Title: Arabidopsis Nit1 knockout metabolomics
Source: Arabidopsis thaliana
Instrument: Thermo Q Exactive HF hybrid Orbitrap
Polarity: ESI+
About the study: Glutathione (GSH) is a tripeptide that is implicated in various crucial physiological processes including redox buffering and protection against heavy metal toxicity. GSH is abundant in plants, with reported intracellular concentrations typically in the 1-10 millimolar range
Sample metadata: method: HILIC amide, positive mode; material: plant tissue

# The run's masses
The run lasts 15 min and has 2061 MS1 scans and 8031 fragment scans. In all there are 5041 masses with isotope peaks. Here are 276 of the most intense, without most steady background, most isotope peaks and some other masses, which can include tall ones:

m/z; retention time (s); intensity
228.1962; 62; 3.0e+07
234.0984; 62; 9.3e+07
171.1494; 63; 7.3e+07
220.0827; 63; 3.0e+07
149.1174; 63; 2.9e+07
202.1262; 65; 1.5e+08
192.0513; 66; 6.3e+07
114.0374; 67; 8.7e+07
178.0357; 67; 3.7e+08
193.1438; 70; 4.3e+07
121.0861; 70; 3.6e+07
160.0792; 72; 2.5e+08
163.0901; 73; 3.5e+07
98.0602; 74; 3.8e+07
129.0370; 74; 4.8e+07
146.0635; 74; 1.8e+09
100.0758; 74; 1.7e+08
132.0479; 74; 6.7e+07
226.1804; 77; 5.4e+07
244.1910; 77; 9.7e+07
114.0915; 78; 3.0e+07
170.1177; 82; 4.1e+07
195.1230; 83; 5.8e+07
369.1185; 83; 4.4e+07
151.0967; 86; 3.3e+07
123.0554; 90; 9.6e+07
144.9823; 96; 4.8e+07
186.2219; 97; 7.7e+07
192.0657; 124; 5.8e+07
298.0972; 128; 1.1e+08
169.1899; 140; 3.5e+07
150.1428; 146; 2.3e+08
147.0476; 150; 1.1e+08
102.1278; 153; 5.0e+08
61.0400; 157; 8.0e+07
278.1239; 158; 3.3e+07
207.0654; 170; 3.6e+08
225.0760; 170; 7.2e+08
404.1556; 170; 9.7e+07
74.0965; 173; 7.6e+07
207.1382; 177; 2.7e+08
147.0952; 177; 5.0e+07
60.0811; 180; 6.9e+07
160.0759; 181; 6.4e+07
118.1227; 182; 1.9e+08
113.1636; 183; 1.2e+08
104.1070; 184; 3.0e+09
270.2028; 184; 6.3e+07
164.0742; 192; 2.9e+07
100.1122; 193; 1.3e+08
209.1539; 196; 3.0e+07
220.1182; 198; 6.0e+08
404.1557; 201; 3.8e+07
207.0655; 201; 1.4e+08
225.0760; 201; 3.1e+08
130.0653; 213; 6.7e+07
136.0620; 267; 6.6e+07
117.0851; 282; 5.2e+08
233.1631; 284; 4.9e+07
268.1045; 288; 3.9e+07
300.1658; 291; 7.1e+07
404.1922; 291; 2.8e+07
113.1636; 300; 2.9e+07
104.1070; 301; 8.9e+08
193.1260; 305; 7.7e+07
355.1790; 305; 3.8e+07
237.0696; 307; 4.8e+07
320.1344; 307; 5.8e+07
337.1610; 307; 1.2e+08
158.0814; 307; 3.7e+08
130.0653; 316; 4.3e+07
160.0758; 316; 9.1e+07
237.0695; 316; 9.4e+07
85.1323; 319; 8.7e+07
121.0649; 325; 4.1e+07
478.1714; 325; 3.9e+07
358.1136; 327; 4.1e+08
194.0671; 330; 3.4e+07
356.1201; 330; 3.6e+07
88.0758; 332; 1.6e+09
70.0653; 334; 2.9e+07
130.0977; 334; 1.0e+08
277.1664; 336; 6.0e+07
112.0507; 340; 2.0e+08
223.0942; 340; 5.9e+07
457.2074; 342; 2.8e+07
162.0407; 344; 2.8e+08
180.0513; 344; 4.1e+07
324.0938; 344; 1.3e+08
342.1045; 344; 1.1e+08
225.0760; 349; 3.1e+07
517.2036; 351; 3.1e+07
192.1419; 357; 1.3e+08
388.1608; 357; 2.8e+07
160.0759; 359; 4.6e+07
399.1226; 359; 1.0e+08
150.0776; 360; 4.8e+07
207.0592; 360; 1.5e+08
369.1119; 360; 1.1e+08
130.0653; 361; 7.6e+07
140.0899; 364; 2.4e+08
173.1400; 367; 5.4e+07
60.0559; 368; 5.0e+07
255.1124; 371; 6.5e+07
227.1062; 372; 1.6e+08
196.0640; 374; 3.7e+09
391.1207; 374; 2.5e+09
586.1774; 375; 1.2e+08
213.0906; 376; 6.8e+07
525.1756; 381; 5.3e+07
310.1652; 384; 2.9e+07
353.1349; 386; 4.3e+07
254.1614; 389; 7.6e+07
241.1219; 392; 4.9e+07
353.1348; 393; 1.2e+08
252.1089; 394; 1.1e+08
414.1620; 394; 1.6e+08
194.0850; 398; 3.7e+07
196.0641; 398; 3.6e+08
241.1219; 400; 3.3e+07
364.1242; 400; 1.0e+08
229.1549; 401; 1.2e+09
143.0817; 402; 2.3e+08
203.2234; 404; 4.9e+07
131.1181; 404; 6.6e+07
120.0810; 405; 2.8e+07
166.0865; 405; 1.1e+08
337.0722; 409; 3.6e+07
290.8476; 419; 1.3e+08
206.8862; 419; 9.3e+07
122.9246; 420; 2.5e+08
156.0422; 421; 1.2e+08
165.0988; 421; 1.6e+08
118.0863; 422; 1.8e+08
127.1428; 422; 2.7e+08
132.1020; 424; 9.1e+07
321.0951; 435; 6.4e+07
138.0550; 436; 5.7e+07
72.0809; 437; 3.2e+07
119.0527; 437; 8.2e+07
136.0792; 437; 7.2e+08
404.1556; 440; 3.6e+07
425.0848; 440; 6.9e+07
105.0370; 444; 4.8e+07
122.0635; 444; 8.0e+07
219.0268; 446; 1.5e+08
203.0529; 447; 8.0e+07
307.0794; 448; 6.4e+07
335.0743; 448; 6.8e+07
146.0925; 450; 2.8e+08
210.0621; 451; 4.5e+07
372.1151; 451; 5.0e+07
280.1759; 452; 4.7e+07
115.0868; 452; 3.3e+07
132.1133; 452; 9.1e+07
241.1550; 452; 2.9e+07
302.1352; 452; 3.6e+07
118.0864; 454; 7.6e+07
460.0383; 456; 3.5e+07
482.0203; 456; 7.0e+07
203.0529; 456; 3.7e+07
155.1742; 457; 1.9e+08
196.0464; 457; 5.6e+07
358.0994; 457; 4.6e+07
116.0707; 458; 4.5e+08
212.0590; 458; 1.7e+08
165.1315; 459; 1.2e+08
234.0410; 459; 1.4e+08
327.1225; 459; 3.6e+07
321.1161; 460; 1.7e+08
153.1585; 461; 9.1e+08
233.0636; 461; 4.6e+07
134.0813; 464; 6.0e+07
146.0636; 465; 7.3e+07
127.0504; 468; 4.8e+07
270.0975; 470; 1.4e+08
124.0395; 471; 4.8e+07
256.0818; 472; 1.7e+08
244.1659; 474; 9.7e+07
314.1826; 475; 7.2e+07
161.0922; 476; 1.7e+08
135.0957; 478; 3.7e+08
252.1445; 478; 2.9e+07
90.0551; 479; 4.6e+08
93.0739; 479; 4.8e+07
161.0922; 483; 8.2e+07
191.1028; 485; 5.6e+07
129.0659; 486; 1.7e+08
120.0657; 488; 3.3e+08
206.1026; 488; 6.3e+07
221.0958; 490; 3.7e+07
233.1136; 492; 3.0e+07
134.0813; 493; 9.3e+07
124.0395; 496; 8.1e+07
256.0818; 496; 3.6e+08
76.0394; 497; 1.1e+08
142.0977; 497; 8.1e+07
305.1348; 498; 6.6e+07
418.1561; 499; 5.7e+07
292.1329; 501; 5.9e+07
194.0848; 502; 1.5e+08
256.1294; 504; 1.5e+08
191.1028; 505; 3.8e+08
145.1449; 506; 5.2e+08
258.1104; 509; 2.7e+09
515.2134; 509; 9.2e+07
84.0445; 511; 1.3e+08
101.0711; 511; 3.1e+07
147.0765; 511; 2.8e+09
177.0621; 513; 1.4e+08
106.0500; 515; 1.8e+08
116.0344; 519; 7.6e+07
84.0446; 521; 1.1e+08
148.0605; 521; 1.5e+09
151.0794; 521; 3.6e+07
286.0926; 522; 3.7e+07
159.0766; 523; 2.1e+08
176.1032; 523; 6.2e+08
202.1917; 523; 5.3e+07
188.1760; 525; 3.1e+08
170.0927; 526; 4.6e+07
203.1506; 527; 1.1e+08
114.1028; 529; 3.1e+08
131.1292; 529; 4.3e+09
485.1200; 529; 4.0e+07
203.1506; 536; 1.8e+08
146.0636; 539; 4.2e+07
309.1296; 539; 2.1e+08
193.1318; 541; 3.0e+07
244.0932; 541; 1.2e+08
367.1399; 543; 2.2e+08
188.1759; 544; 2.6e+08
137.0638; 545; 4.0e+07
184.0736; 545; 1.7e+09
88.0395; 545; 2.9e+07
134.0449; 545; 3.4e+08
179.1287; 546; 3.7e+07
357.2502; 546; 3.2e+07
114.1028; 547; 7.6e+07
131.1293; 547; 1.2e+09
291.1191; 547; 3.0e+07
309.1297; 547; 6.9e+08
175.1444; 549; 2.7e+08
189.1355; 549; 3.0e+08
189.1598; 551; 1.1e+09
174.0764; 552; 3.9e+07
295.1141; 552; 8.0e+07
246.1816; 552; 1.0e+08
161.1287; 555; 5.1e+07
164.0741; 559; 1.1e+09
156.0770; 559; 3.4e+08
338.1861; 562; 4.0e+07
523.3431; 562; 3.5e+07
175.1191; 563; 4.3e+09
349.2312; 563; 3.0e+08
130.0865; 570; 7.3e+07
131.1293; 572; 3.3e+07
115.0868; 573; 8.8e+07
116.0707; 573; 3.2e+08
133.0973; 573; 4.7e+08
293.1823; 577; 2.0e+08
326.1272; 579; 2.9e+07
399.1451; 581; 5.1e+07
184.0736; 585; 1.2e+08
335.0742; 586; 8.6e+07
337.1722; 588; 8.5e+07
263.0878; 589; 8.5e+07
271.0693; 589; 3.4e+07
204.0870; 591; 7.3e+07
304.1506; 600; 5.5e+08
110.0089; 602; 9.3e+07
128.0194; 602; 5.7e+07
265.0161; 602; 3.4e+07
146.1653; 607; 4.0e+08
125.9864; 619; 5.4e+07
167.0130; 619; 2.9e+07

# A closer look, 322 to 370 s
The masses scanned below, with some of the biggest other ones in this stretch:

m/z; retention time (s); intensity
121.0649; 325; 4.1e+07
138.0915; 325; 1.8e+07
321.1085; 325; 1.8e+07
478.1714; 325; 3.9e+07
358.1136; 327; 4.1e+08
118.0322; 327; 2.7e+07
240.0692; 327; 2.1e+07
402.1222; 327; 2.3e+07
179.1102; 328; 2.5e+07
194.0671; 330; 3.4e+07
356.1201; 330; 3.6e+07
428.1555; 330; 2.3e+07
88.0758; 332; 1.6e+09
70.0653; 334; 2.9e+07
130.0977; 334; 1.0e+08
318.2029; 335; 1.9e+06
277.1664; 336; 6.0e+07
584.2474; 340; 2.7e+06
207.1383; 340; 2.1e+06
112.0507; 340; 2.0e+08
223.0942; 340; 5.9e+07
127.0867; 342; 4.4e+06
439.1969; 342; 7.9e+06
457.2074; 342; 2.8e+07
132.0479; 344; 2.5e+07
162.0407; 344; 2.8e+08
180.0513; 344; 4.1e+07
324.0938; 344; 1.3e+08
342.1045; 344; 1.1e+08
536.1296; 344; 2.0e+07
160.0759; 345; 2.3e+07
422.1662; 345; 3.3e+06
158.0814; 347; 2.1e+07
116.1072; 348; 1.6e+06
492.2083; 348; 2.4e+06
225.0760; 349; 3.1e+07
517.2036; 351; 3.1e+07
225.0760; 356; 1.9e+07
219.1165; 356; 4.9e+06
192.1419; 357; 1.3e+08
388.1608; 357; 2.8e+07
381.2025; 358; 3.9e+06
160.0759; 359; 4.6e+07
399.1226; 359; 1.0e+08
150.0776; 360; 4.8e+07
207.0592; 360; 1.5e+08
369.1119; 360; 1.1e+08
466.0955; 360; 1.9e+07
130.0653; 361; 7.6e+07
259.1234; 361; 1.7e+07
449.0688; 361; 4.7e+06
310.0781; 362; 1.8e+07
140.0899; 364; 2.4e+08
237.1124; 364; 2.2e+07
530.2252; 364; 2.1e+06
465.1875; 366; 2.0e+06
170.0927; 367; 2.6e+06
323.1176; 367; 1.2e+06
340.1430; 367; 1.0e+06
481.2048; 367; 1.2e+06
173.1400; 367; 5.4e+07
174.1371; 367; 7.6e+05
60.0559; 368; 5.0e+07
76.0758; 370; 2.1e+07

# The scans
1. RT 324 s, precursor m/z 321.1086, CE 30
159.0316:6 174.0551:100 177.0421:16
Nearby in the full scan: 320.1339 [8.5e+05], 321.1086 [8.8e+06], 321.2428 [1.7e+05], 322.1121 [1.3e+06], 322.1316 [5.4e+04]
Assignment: Likely formula C15H16N2O6 ([M+H]+, ion C15H17N2O6+). Class: Carboxylic acids and derivatives.
Ranked candidates for C15H16N2O6 [M+H]+:
  COn1cc(C(=O)NC(CCC(=O)O)C(=O)O)c2ccccc21 (in silico), p=20%
  COc1cccc2[nH]cc(C(=O)NC(CCC(=O)O)C(=O)O)c12 (in silico), p=3%
  something else, p=77%
Peaks:
  177.0421 = C9H7NO3+•
  174.0551 = C10H8NO2+

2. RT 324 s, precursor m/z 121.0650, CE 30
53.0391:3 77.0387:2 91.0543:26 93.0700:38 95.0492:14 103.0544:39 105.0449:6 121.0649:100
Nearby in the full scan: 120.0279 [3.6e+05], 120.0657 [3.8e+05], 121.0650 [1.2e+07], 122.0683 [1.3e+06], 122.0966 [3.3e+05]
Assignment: Ion formula C8H9O+; adduct and structure open.
Peaks:
  121.0649 = C8H9O+ (precursor)
  103.0544 = C8H7+ loss of H2O
  95.0492 = C6H7O+ loss of C2H2
  93.0700 = C7H9+ loss of CO
  91.0543 = C7H7+ loss of CH2O
  77.0387 = C6H5+ loss of C2H4O
  53.0391 = C4H5+ loss of C4H4O

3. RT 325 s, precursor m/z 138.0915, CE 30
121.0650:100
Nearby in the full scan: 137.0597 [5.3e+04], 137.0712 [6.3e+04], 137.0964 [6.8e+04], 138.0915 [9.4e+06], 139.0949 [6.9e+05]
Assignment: Ion formula C8H12NO+; adduct and structure open.
Peaks:
  121.0650 = C8H9O+ loss of NH3

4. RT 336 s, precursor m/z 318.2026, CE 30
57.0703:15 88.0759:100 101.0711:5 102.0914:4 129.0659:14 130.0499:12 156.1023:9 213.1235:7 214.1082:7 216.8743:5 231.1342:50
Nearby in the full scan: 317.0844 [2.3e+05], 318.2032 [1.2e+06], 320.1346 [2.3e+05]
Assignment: Candidate ion formulas, none certain: C14H28N3O5+, score 0.78. The first would be C14H27N3O5 as [M+H]+. Assuming C14H28N3O5+: fragment formulas: 231.1342 C10H19N2O4+, 214.1082 C10H16NO4+, 213.1235 C10H17N2O3+, 156.1023 C8H14NO2+, 130.0499 C5H8NO3+, 129.0659 C5H9N2O2+, 102.0914 C5H12NO+, 101.0711 C4H9N2O+, 88.0759 C4H10NO+, 57.0703 C4H9+. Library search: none.

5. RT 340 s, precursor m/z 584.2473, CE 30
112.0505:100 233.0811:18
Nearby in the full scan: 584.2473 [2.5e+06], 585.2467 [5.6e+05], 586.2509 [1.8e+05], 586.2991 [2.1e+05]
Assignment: Small ions: 112.0505 C4H6N3O+. Candidate ion formulas, none certain: C27H34N7O8+, score 0.37. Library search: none.

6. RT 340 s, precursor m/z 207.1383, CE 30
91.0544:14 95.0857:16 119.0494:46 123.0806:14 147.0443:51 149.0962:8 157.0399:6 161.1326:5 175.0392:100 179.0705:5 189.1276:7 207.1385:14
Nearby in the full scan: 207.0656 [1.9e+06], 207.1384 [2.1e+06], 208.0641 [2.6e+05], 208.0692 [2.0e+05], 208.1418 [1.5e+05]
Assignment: Ion formula C13H19O2+; adduct and structure open. Some main peaks are unassigned, so the spectrum may be mixed.

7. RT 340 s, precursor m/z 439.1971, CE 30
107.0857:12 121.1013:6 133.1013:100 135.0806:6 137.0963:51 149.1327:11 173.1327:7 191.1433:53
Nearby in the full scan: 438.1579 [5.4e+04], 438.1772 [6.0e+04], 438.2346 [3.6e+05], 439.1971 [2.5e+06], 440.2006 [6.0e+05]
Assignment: Ion formula C22H31O9+; adduct and structure open.
Peaks:
  191.1433 = C13H19O+
  173.1327 = C13H17+
  149.1327 = C11H17+
  137.0963 = C9H13O+
  135.0806 = C9H11O+
  133.1013 = C10H13+
  121.1013 = C9H13+
  107.0857 = C8H11+

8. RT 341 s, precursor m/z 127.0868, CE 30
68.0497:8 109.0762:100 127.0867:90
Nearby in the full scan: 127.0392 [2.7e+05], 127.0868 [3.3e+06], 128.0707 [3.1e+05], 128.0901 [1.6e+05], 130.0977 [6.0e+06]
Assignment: Likely formula C6H10N2O ([M+H]+, ion C6H11N2O+).
Peaks:
  127.0867 = C6H11N2O+ (precursor)
  109.0762 = C6H9N2+ loss of H2O
  68.0497 = C4H6N+ loss of C2H5NO

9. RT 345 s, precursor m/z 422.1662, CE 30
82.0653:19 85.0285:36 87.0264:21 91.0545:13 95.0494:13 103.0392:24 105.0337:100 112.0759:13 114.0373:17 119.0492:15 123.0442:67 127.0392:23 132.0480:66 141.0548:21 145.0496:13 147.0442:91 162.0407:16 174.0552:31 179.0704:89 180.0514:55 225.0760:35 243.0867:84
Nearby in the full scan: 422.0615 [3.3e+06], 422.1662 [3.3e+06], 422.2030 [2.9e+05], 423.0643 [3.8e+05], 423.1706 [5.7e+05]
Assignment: Ion formula C17H28NO11+; adduct and structure open.
Peaks:
  243.0867 = C11H15O6+
  225.0760 = C11H13O5+
  180.0514 = C5H10NO6+
  179.0704 = C10H11O3+
  174.0552 = C10H8NO2+
  162.0407 = C5H8NO5+
  147.0442 = C9H7O2+
  145.0496 = C6H9O4+
  141.0548 = C7H9O3+
  127.0392 = C6H7O3+
  123.0442 = C7H7O2+
  119.0492 = C8H7O+
  105.0337 = C7H5O+
  103.0392 = C4H7O3+
  95.0494 = C6H7O+
  91.0545 = C7H7+
  85.0285 = C4H5O2+

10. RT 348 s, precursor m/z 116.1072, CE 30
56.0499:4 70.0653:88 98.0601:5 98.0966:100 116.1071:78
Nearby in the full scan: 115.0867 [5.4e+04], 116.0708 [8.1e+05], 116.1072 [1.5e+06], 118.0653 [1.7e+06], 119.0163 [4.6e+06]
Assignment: Ion formula C6H14NO+; adduct and structure open.
Peaks:
  116.1071 = C6H14NO+ (precursor)
  98.0966 = C6H12N+ loss of H2O
  70.0653 = C4H8N+ loss of C2H6O
  56.0499 = C3H6N+ loss of C3H8O

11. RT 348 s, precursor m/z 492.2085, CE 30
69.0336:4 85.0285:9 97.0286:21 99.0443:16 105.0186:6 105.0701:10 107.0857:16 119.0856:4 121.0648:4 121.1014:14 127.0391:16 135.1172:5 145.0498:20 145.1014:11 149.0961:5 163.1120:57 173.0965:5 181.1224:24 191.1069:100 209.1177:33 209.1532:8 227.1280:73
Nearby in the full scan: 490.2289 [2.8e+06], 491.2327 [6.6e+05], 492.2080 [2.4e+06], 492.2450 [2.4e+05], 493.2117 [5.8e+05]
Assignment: Likely formula C21H30O12 ([M+NH4]+, ion C21H34NO12+).
Peaks:
  227.1280 = C12H19O4+
  209.1532 = C13H21O2+
  209.1177 = C12H17O3+
  191.1069 = C12H15O2+
  181.1224 = C11H17O2+
  173.0965 = C12H13O+
  163.1120 = C11H15O+
  149.0961 = C10H13O+
  145.1014 = C11H13+
  145.0498 = C6H9O4+
  135.1172 = C10H15+
  127.0391 = C6H7O3+
  121.1014 = C9H13+
  121.0648 = C8H9O+
  119.0856 = C9H11+
  107.0857 = C8H11+
  105.0701 = C8H9+
  105.0186 = C3H5O4+
  99.0443 = C5H7O2+
  97.0286 = C5H5O2+
  85.0285 = C4H5O2+
  69.0336 = C4H5O+

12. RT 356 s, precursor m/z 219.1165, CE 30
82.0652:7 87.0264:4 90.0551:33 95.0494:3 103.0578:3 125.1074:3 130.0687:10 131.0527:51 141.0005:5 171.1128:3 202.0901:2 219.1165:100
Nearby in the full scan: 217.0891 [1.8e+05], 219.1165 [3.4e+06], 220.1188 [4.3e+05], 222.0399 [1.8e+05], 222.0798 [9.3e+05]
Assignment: Likely formula C9H18N2O2S ([M+H]+, ion C9H19N2O2S+).
Peaks:
  219.1165 = C9H19N2O2S+ (precursor)
  202.0901 = C9H16NO2S+ loss of NH3
  171.1128 = C8H15N2O2+ loss of CH4S
  131.0527 = C6H11OS+ loss of C3H8N2O
  130.0687 = C6H12NS+ loss of C3H7NO2
  125.1074 = C7H13N2+ loss of C2H6O2S
  103.0578 = C5H11S+
  95.0494 = C6H7O+
  90.0551 = C3H8NO2+
  87.0264 = C4H7S+
  82.0652 = C5H8N+

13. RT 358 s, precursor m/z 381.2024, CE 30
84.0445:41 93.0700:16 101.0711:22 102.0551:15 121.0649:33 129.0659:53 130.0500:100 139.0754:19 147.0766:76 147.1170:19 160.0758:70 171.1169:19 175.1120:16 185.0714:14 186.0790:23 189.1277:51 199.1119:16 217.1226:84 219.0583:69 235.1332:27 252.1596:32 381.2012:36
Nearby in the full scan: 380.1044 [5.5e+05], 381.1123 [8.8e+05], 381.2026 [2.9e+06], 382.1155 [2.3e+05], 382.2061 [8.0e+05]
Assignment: Likely formula C19H28N2O6 ([M+H]+, ion C19H29N2O6+).
Peaks:
  381.2012 = C19H29N2O6+ (precursor)
  252.1596 = C14H22NO3+
  235.1332 = C14H19O3+
  217.1226 = C14H17O2+
  199.1119 = C14H15O+
  189.1277 = C13H17O+
  186.0790 = C11H10N2O+•
  185.0714 = C11H9N2O+
  175.1120 = C12H15O+
  171.1169 = C13H15+
  160.0758 = C10H10NO+
  147.1170 = C11H15+
  147.0766 = C5H11N2O3+
  139.0754 = C8H11O2+
  130.0500 = C5H8NO3+
  129.0659 = C5H9N2O2+
  121.0649 = C8H9O+
  102.0551 = C4H8NO2+
  101.0711 = C4H9N2O+
  93.0700 = C7H9+
  84.0445 = C4H6NO+

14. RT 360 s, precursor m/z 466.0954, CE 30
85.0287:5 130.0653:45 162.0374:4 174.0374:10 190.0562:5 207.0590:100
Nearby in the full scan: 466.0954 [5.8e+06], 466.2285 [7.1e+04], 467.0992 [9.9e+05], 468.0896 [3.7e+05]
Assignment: Neutral formula C16H20N2O9S2 ([M+NH4]+); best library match Indolylmethyl glucosinolate, SMILES O=S(=O)(O)ON=C(Cc1c[nH]c2ccccc12)SC1OC(CO)C(O)C(O)C1O. Isomers are not excluded.
Peaks:
  207.0590 = C10H11N2OS+
  174.0374 = C10H8NS+
  162.0374 = C9H8NS+
  130.0653 = C9H8N+ indolylmethyl (quinolinium)
  85.0287 = C4H5O2+

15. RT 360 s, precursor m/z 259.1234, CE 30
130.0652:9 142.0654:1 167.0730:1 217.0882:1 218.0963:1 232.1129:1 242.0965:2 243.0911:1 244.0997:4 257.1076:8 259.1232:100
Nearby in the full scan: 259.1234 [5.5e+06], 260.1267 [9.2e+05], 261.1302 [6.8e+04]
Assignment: Ion formula C18H15N2+; adduct and structure open.
Peaks:
  259.1232 = C18H15N2+ (precursor)
  244.0997 = C17H12N2+•
  243.0911 = C17H11N2+ loss of CH4
  242.0965 = C18H12N+ loss of NH3
  232.1129 = C17H14N+ loss of HCN
  218.0963 = C16H12N+ loss of C2H3N
  142.0654 = C10H8N+
  130.0652 = C9H8N+

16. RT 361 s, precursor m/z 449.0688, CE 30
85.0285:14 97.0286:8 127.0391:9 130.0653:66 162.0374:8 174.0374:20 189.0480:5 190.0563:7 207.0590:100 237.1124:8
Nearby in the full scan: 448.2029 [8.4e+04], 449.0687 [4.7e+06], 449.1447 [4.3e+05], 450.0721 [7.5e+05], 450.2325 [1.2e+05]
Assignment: Comes out with scan 14, and together they fit one molecule, C16H20N2O9S2, as [M+NH4]+ there and [M+H]+ here. C16H20N2O9S2, seen as [M+H]+. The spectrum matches Indolylmethyl glucosinolate, O=S(=O)(O)ON=C(Cc1c[nH]c2ccccc12)SC1OC(CO)C(O)C(O)C1O (MSI level 2).
Peaks:
  207.0590 = C10H11N2OS+
  189.0480 = C10H9N2S+
  174.0374 = C10H8NS+
  162.0374 = C9H8NS+
  130.0653 = C9H8N+ indolylmethyl (quinolinium)
  127.0391 = C6H7O3+
  97.0286 = C5H5O2+
  85.0285 = C4H5O2+

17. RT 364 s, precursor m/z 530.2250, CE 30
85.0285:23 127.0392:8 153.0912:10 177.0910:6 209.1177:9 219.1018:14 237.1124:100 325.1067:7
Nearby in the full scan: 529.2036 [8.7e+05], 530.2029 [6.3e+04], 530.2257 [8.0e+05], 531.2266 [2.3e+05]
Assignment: Small ions: 153.0912 C9H13O2+, 127.0392 C6H7O3+, 85.0285 C4H5O2+. Formula: undetermined. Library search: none.

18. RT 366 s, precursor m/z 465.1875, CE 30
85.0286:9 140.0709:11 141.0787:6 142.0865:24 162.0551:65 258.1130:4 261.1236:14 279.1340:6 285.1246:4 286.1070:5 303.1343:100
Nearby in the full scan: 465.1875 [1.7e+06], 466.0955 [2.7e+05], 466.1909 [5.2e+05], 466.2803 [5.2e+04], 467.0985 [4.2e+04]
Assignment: Losses from the precursor: C6H10O5 to 303.1343. Candidate ion formulas, none certain: C22H29N2O9+, score 0.72. The first would be C22H28N2O9 as [M+H]+. Assuming C22H29N2O9+: assigned ions: 303.1343 C16H19N2O4+, 286.1070 C16H16NO4+, 285.1246 C16H17N2O3+, 279.1340 C14H19N2O4+, 261.1236 C14H17N2O3+, 258.1130 C15H16NO3+, 162.0551 C9H8NO2+, 142.0865 C7H12NO2+, 140.0709 C7H10NO2+, 85.0286 C4H5O2+. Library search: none.

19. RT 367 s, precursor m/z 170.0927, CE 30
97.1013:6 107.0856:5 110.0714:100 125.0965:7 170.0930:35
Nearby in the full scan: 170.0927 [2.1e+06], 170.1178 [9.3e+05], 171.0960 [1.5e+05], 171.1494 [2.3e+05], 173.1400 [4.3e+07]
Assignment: Likely Histidine methyl ester, COC(=O)C(N)Cc1c[nH]cn1 (C7H11N3O2, [M+H]+).
Ranked candidates for C7H11N3O2 [M+H]+:
  Histidine methyl ester, COC(=O)C(N)Cc1c[nH]cn1, p=78%
  something else, p=22%
Peaks:
  170.0930 = C7H12N3O2+ (precursor)
  110.0714 = C5H8N3+ histidine immonium

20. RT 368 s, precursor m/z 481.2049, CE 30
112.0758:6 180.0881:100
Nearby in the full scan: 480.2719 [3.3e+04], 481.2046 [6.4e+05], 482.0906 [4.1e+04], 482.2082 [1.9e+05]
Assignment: Ion formula C22H34NaO10+; adduct and structure open. Another ion of the same compound would help confirm this. Some main peaks are unassigned, so the spectrum may be mixed.

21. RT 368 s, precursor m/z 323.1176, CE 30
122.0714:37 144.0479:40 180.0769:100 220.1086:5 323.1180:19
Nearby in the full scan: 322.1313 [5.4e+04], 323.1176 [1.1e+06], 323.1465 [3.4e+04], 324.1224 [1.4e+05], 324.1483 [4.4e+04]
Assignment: Level 4: C14H18N4O3S | [M+H]+.
Peaks:
  323.1180 = C14H19N4O3S+ (precursor)
  220.1086 = C11H14N3O2+
  180.0769 = C8H10N3O2+
  144.0479 = C6H10NOS+
  122.0714 = C6H8N3+

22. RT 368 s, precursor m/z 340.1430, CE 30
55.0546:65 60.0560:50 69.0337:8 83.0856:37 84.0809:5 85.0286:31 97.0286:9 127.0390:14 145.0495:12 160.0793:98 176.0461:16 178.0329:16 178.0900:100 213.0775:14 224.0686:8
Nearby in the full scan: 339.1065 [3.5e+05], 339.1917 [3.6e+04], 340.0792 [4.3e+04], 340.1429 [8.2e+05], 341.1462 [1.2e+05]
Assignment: Likely formula C13H25NO7S ([M+H]+, ion C13H26NO7S+).
Peaks:
  178.0900 = C7H16NO2S+
  178.0329 = C9H8NOS+
  176.0461 = C10H8O3+•
  160.0793 = C7H14NOS+
  145.0495 = C6H9O4+
  127.0390 = C6H7O3+
  97.0286 = C5H5O2+
  85.0286 = C4H5O2+
  84.0809 = C5H10N+
  83.0856 = C6H11+
  69.0337 = C4H5O+
  55.0546 = C4H7+

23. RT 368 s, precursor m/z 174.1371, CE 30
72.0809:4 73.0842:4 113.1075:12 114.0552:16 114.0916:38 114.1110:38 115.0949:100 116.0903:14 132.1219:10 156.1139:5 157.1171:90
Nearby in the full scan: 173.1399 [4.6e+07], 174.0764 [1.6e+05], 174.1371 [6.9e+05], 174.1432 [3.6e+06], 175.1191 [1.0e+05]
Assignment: Small ions: 114.0916 C6H12NO+, 113.1075 C6H13N2+. Formula: undetermined. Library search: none. The spectrum may be mixed.

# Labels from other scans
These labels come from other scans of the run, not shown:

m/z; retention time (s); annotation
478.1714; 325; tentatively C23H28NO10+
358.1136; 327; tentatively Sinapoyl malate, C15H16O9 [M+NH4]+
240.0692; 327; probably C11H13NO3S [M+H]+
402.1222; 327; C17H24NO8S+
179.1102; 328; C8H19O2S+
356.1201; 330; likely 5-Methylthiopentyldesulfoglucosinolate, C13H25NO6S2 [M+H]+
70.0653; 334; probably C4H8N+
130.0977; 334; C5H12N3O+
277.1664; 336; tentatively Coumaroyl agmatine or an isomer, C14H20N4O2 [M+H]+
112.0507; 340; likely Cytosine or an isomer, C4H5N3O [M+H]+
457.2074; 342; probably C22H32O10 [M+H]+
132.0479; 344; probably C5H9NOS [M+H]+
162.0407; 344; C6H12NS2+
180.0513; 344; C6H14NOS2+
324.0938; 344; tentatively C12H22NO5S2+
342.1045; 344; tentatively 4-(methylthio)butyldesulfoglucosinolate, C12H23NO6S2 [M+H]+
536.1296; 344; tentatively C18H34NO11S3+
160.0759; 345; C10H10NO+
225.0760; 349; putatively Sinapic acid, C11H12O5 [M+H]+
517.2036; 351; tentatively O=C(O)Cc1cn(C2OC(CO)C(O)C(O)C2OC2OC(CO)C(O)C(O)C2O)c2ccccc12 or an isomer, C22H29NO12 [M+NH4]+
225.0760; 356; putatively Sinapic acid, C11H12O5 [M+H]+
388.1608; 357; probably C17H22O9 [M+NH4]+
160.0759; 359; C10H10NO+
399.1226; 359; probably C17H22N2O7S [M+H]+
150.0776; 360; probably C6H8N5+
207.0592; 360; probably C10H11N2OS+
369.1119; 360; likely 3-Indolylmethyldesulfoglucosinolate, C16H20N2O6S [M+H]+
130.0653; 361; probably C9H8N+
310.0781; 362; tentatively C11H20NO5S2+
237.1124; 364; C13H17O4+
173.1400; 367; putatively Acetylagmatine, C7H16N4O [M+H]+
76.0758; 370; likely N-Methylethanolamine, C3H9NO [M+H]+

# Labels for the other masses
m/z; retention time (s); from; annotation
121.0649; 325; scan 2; C8H9O+
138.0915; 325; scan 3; C8H12NO+
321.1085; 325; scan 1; probably C15H16N2O6 [M+H]+
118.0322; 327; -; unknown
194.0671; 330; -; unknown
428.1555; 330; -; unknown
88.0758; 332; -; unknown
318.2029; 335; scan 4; unknown
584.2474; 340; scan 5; unknown
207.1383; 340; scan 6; probably C13H19O2+ (the spectrum may be mixed)
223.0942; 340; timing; probably [2M+H]+ of the molecule that gives 112.0507 (likely Cytosine or an isomer)
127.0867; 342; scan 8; probably C6H10N2O [M+H]+
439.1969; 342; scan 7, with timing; probably [M+H-H2O]+ of the molecule that gives 457.2074 (C22H32O10)
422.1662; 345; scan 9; C17H28NO11+
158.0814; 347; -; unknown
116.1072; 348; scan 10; C6H14NO+
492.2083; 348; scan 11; probably C21H30O12 [M+NH4]+
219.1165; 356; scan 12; probably C9H18N2O2S [M+H]+
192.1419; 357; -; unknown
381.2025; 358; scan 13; probably C19H28N2O6 [M+H]+
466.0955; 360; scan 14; putatively Indolylmethyl glucosinolate, C16H20N2O9S2 [M+NH4]+
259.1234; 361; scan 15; C18H15N2+
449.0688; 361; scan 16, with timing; probably [M+H]+ of the molecule that gives 466.0955 (putatively Indolylmethyl glucosinolate)
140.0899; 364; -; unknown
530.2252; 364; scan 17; unknown
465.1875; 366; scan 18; unknown
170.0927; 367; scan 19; likely Histidine methyl ester, C7H11N3O2 [M+H]+
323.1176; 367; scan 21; probably C14H18N4O3S [M+H]+
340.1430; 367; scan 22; probably C13H25NO7S [M+H]+
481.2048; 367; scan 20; probably C22H34NaO10+ (the spectrum may be mixed)
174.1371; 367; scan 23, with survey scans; probably an isotope peak of 173.1400
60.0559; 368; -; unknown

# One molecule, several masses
- At 340 s, 2 masses probably come from one molecule, likely Cytosine or an isomer (C4H5N3O): 112.0507 [M+H]+ and 223.0942 [2M+H]+.
- At 342 s, 2 masses probably come from one molecule, C22H32O10: 457.2074 [M+H]+ and 439.1969 [M+H-H2O]+.
- At 360 s, 2 masses probably come from one molecule, putatively Indolylmethyl glucosinolate (C16H20N2O9S2): 466.0955 [M+NH4]+ and 449.0688 [M+H]+.